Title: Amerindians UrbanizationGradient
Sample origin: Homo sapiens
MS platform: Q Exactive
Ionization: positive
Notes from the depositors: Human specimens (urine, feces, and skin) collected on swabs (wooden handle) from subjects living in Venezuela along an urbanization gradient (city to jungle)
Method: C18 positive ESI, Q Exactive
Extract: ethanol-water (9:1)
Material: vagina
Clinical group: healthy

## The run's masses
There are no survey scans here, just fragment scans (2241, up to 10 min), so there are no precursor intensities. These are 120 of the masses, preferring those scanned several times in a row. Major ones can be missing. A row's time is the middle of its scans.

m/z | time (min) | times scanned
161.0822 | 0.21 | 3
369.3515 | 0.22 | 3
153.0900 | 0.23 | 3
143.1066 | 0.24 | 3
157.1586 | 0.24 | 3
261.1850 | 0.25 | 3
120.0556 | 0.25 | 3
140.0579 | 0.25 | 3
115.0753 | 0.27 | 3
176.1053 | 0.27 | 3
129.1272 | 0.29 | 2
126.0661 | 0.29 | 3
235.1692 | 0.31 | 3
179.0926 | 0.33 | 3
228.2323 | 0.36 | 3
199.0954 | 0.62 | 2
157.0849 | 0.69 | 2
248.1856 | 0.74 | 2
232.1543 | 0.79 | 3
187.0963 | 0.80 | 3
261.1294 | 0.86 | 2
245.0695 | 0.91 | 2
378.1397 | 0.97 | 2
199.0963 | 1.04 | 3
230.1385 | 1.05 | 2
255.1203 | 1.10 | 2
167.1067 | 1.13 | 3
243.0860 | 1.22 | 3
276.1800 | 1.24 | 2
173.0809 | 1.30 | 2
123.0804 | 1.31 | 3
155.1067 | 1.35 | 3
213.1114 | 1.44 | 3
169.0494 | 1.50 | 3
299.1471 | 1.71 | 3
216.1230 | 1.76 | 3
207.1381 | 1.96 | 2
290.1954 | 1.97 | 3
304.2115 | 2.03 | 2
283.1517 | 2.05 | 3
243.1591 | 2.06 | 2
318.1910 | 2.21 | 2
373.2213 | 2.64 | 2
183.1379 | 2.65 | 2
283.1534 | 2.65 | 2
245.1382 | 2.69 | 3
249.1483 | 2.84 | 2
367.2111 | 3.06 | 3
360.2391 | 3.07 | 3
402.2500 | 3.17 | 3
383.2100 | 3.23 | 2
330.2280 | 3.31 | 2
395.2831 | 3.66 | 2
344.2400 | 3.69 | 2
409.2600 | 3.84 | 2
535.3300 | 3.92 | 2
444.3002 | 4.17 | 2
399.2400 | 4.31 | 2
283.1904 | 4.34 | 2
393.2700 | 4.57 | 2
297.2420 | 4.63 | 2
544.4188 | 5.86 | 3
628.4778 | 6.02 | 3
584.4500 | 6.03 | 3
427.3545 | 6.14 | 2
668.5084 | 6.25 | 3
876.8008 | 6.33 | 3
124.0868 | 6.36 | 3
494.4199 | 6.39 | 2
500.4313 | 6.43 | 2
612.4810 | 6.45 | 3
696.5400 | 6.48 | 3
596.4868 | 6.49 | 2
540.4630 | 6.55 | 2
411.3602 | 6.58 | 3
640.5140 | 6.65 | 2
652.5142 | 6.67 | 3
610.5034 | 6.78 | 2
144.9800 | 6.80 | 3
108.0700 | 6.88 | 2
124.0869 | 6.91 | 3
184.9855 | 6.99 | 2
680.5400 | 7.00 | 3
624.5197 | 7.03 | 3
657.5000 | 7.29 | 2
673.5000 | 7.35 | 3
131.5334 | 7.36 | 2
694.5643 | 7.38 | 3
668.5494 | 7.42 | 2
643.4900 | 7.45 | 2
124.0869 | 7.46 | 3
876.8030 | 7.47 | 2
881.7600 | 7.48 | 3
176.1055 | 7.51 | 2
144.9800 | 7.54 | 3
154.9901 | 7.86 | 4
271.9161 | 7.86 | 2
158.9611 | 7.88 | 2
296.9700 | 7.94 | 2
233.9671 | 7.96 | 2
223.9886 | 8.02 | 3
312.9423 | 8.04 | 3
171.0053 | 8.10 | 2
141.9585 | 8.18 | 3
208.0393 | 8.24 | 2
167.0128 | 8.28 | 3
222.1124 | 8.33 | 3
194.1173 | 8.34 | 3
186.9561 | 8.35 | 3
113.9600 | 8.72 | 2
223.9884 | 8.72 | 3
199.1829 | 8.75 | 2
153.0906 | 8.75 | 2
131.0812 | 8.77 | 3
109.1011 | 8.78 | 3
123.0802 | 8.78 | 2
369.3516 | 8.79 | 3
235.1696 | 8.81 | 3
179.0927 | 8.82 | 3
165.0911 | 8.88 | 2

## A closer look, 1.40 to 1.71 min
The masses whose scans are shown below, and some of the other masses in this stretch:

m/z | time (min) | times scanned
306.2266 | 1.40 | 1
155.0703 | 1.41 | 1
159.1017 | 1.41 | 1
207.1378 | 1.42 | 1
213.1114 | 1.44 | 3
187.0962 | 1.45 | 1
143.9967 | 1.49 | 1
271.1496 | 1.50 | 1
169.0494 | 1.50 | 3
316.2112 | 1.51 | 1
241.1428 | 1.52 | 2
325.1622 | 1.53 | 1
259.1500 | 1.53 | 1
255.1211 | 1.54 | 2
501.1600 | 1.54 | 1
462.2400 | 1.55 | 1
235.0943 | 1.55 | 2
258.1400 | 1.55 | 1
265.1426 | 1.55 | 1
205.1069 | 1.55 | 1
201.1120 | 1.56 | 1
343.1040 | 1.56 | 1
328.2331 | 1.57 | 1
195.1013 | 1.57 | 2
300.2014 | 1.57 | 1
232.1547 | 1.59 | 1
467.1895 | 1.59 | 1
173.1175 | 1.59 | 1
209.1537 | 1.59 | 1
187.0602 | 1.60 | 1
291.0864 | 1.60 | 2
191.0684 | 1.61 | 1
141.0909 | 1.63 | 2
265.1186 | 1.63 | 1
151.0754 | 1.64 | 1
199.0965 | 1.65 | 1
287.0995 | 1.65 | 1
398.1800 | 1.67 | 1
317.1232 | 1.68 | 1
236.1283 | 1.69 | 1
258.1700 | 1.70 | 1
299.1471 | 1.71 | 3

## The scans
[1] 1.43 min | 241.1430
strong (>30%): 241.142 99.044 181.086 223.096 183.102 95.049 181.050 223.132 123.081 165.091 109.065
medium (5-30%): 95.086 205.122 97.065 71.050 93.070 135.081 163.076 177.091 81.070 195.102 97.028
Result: Neutral losses: H2O to 223.132, 2 H2O to 205.122, C2H6O to 195.102, C6H10O4 to 95.086. Low-mass fragments fit 109.065 C7H9O+, 99.044 C5H7O2+, 97.065 C6H9O+, 97.028 C5H5O2+, 95.086 C7H11+, 95.049 C6H7O+, 93.070 C7H9+, 81.070 C6H9+, 71.050 C4H7O+.

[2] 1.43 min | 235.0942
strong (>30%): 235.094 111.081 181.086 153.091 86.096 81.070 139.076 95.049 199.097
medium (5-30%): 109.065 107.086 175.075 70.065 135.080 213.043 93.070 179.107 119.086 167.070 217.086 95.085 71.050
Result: Low-mass fragments fit 119.086 C9H11+, 111.081 C7H11O+, 109.065 C7H9O+, 107.086 C8H11+, 95.085 C7H11+, 95.049 C6H7O+, 93.070 C7H9+, 86.096 C5H12N+, 81.070 C6H9+, 71.050 C4H7O+, 70.065 C4H8N+.

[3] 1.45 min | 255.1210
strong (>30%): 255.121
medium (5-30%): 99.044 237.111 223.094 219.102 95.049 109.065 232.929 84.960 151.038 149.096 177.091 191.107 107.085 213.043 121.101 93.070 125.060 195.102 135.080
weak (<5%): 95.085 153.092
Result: Ion C11H20NaO5+, likely [M+Na]+ of C11H20O5; structure open. This scan alone may not settle the call.
Peak formulas, by exact mass: 255.121: precursor; 223.094: C10H16NaO4+ (CH4O lost); 195.102: C11H15O3+; 177.091: C11H13O2+; 153.092: C9H13O2+; 125.060: C7H9O2+; 109.065: C7H9O+; 107.085: C8H11+; 99.044: C5H7O2+; 95.085: C7H11+; 95.049: C6H7O+; 93.070: C7H9+

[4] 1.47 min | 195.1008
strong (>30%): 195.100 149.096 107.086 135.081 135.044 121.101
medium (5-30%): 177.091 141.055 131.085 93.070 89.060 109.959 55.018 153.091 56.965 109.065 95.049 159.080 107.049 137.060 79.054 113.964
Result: Neutral losses: H2O to 177.091, 2 H2O to 159.080, C2H2O to 153.091, CH2O2 + H2O to 131.085. Low-mass fragments fit 141.055 C7H9O3+, 131.085 C10H11+, 109.065 C7H9O+, 107.086 C8H11+, 107.049 C7H7O+, 95.049 C6H7O+, 93.070 C7H9+, 89.060 C4H9O2+, 79.054 C6H7+, 55.018 C3H3O+.

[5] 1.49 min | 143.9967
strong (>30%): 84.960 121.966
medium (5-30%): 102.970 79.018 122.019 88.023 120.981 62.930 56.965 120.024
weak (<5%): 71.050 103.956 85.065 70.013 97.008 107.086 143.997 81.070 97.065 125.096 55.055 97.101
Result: Reads as inorganic or metal-containing ion.

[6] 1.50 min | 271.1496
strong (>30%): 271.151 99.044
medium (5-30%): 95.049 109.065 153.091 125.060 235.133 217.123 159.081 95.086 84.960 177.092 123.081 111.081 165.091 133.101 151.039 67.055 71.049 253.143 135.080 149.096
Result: Low-mass fragments fit 125.060 C7H9O2+, 111.081 C7H11O+, 109.065 C7H9O+, 99.044 C5H7O2+, 95.086 C7H11+, 95.049 C6H7O+, 71.049 C4H7O+, 67.055 C5H7+.

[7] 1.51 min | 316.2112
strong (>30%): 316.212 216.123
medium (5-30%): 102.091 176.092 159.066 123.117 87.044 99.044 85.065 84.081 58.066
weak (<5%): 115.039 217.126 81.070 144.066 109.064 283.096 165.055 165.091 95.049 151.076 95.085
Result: Tentatively COC(=O)CCC(=O)OCCN1C(C)(C)CC(O)CC1(C)C (C16H29NO5, [M+H]+).
Possible structures for C16H29NO5 [M+H]+ (probability): 0.63 COC(=O)CCC(=O)OCCN1C(C)(C)CC(O)CC1(C)C; 0.06 C=C(CC(=O)OC)OOCCN1C(C)(C)CC(O)CC1(C)C; 0.03 COC(=O)CCC(=O)OCCN1C(C)(C)CCC(O)C1(C)C; 0.28 not listed
Peak formulas, by exact mass: 316.212: precursor; 216.123: C10H18NO4+; 176.092: C7H14NO4+; 159.066: C7H11O4+; 123.117: C9H15+; 115.039: C5H7O3+; 102.091: C5H12NO+; 99.044: C5H7O2+; 87.044: C4H7O2+; 85.065: C5H9O+; 84.081: C5H10N+; 81.070: C6H9+; 58.066: C3H8N+

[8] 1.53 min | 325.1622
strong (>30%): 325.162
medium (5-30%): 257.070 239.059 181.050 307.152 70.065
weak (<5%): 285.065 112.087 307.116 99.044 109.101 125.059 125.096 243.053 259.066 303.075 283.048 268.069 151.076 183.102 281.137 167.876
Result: Neutral losses: H2O to 307.152. Low-mass fragments fit 112.087 C5H10N3+, 109.101 C8H13+, 99.044 C5H7O2+, 70.065 C4H8N+.

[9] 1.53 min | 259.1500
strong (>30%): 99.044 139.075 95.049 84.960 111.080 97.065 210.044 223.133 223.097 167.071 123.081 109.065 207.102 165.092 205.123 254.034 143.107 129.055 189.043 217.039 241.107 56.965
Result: No confident match or formula.

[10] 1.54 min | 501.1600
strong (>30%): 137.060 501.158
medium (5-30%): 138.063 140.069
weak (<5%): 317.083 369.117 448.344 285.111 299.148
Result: Tentatively Kelampayoside A, COc1cc(OC2OC(COC3OCC(O)(CO)C3O)C(O)C(O)C2O)cc(OC)c1OC or a related isomer (C20H30O13, [M+Na]+).
Possible structures for C20H30O13 [M+Na]+ (probability): 0.10 Kelampayoside A, COc1cc(OC2OC(COC3OCC(O)(CO)C3O)C(O)C(O)C2O)cc(OC)c1OC; 0.05 COc1cc(OC2OC(COC3OCC(O)C(O)C3O)C(O)C(O)C2O)cc(OC)c1OC; 0.85 not listed
Peak formulas, by exact mass: 501.158: precursor; 137.060: C8H9O2+

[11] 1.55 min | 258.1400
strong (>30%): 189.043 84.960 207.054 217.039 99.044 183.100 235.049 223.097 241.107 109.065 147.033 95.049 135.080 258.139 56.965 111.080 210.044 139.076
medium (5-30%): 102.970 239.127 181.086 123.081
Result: Not annotated.

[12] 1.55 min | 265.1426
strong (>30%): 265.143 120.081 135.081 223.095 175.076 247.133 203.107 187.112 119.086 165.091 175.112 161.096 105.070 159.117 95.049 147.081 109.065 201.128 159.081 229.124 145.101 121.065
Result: Neutral losses: H2O to 247.133, CH2O2 + H2O to 201.128, C6H10O4 to 119.086. Low-mass fragments fit 159.117 C12H15+, 145.101 C11H13+, 121.065 C8H9O+, 120.081 C8H10N+, 119.086 C9H11+, 109.065 C7H9O+, 105.070 C8H9+, 95.049 C6H7O+.

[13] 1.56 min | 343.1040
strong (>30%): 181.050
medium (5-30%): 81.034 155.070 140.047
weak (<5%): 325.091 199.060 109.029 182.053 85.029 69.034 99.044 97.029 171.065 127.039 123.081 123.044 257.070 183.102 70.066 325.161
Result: Tentatively COc1cc(C(=O)OCC2OC(O)C(O)C(O)C2O)cc(OC)c1O or a related isomer (C15H20O10, [M+H-H2O]+). Class: Tannins.
Peak formulas, by exact mass: 325.091: C15H17O8+ (H2O lost); 199.060: C9H11O5+; 181.050: C9H9O4+; 155.070: C8H11O3+; 109.029: C6H5O2+; 85.029: C4H5O2+; 81.034: C5H5O+

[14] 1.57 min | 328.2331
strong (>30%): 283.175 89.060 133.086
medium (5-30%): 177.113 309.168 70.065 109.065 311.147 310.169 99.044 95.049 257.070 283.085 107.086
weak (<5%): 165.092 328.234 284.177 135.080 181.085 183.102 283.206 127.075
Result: Tentative composition C14H34NO7+.
Possible structures for C14H30O7 [M+NH4]+ (probability): 0.19 CCOCCOCCOCCOCCOCCOCCO; 0.08 CCC(O)COCCOCCOCCOCCOCCO; 0.73 not listed
Peak formulas, by exact mass: 328.234: precursor; 283.175: C12H27O7+ (C2H7N lost); 177.113: C8H17O4+; 165.092: C10H13O2+; 127.075: C7H11O2+; 109.065: C7H9O+; 107.086: C8H11+; 99.044: C5H7O2+; 95.049: C6H7O+; 89.060: C4H9O2+

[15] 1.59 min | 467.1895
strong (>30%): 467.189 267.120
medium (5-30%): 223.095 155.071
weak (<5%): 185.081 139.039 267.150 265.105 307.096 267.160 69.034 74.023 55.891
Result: Tentative composition C21H32NaO10+.
Peak formulas, by exact mass: 467.189: precursor; 267.160: C15H23O4+; 267.120: C12H20NaO5+; 265.105: C12H18NaO5+; 223.095: C10H16NaO4+; 185.081: C9H13O4+; 155.071: C8H11O3+; 139.039: C7H7O3+; 69.034: C4H5O+

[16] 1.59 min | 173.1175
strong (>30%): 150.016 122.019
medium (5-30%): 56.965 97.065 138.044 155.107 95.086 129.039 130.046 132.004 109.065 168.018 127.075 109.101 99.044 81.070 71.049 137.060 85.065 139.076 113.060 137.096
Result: Ion C9H17O3+, likely [M+H]+ of C9H16O3; structure open. Some main peaks are unassigned, so the spectrum may be mixed.

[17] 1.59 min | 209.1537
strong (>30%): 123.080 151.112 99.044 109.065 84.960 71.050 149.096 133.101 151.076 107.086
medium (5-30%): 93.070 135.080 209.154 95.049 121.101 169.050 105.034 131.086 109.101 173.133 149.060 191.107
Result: Ion C13H21O2+, likely [M+H]+ of C13H20O2; structure open.
Peak formulas, by exact mass: 209.154: precursor; 173.133: C13H17+ (2 H2O lost); 151.112: C10H15O+ (C3H6O lost); 151.076: C9H11O2+ (C4H10 lost); 131.086: C10H11+; 109.101: C8H13+; 109.065: C7H9O+; 107.086: C8H11+; 105.034: C7H5O+; 99.044: C5H7O2+; 95.049: C6H7O+; 93.070: C7H9+; 71.050: C4H7O+

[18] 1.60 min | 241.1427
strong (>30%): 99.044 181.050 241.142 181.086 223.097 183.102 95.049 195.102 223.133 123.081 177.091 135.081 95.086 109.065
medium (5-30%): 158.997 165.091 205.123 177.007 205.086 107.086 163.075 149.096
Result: Neutral losses: H2O to 223.133, 2 H2O to 205.123, C2H6O to 195.102, C6H10O4 to 95.086. Low-mass fragments fit 109.065 C7H9O+, 107.086 C8H11+, 99.044 C5H7O2+, 95.086 C7H11+, 95.049 C6H7O+.

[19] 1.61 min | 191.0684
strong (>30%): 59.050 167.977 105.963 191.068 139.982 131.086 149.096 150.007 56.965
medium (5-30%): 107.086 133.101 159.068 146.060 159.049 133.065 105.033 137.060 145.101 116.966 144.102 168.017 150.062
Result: Tentative composition C9H12NaO3+. This scan alone may not settle the call. Some main peaks are unassigned, so the spectrum may be mixed.

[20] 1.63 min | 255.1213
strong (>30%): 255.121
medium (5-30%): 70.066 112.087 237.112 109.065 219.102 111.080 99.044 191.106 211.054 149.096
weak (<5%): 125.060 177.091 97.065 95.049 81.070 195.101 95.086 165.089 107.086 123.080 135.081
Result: Neutral losses: H2O to 237.112, C2H4O2 to 195.101, CH2O2 + H2O to 191.106. Low-mass fragments fit 125.060 C7H9O2+, 112.087 C5H10N3+, 111.080 C7H11O+, 109.065 C7H9O+, 107.086 C8H11+, 99.044 C5H7O2+, 97.065 C6H9O+, 95.086 C7H11+, 95.049 C6H7O+, 81.070 C6H9+, 70.066 C4H8N+.

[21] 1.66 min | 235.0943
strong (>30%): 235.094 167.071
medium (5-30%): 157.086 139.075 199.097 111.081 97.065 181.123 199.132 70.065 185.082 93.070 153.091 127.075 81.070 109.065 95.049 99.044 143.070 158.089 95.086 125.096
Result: Low-mass fragments fit 157.086 C8H13O3+, 143.070 C7H11O3+, 111.081 C7H11O+, 109.065 C7H9O+, 99.044 C5H7O2+, 97.065 C6H9O+, 95.086 C7H11+, 93.070 C7H9+, 81.070 C6H9+, 70.065 C4H8N+.

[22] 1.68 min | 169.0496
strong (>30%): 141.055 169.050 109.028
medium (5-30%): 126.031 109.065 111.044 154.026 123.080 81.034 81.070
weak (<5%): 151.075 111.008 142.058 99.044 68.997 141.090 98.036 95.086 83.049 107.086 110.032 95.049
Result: Ion C8H9O4+, likely [M+H]+ of C8H8O4; structure open.
Peak formulas, by exact mass: 169.050: precursor; 141.055: C7H9O3+ (CO lost); 126.031: C6H6O3+•; 111.044: C6H7O2+ (C2H2O2 lost); 109.028: C6H5O2+ (C2H4O2 lost); 81.070: C6H9+ (C2O4 lost); 81.034: C5H5O+ (C3H4O3 lost)

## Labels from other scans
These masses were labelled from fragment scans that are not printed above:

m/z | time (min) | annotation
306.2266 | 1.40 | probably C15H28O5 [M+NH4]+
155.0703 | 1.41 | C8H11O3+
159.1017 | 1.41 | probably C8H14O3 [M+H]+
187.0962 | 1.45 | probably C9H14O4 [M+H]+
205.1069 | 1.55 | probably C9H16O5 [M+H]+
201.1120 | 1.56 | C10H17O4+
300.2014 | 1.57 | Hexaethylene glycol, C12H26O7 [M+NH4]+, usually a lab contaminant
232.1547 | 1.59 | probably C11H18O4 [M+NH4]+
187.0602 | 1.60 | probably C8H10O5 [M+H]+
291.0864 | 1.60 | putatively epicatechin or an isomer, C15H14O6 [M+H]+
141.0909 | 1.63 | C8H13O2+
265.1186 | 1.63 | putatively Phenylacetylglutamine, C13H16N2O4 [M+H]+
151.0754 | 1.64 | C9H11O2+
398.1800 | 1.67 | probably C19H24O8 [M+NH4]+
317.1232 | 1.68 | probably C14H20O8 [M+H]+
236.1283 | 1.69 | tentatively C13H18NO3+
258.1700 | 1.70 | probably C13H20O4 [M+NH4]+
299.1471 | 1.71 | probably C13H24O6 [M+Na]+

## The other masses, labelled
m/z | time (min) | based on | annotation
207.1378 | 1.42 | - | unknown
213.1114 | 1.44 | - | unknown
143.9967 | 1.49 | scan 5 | probably an inorganic or metal-containing ion
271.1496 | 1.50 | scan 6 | unknown
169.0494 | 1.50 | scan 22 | probably C8H8O4 [M+H]+
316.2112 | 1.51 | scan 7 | tentatively COC(=O)CCC(=O)OCCN1C(C)(C)CC(O)CC1(C)C, C16H29NO5 [M+H]+, usually a lab contaminant
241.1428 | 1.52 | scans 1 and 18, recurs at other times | unknown (perhaps background, or a peak's tail)
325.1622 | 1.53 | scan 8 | unknown
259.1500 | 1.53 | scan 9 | unknown
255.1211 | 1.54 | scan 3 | probably C11H20O5 [M+Na]+
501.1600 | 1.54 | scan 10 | tentatively Kelampayoside A or an isomer, C20H30O13 [M+Na]+
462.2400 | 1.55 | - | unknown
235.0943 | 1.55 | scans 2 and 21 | unknown
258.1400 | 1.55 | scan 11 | unknown
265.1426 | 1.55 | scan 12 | unknown
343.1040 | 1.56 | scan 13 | tentatively COc1cc(C(=O)OCC2OC(O)C(O)C(O)C2O)cc(OC)c1O or an isomer, C15H20O10 [M+H-H2O]+
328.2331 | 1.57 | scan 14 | tentatively C14H34NO7+
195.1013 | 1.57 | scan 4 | unknown
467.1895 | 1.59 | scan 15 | tentatively C21H32NaO10+
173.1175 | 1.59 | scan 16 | probably C9H16O3 [M+H]+ (the spectrum may be mixed)
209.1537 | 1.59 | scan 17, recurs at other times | probably C13H20O2 [M+H]+ (perhaps background, or a peak's tail)
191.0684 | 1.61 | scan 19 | tentatively C9H12NaO3+ (the spectrum may be mixed)
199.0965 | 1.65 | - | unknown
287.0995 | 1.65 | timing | probably [M+Na]+ of the molecule that gives 265.1186 (putatively Phenylacetylglutamine)

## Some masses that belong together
- At 1.63 min, 2 masses probably come from one molecule, putatively Phenylacetylglutamine (C13H16N2O4): 265.1186 [M+H]+ and 287.0995 [M+Na]+.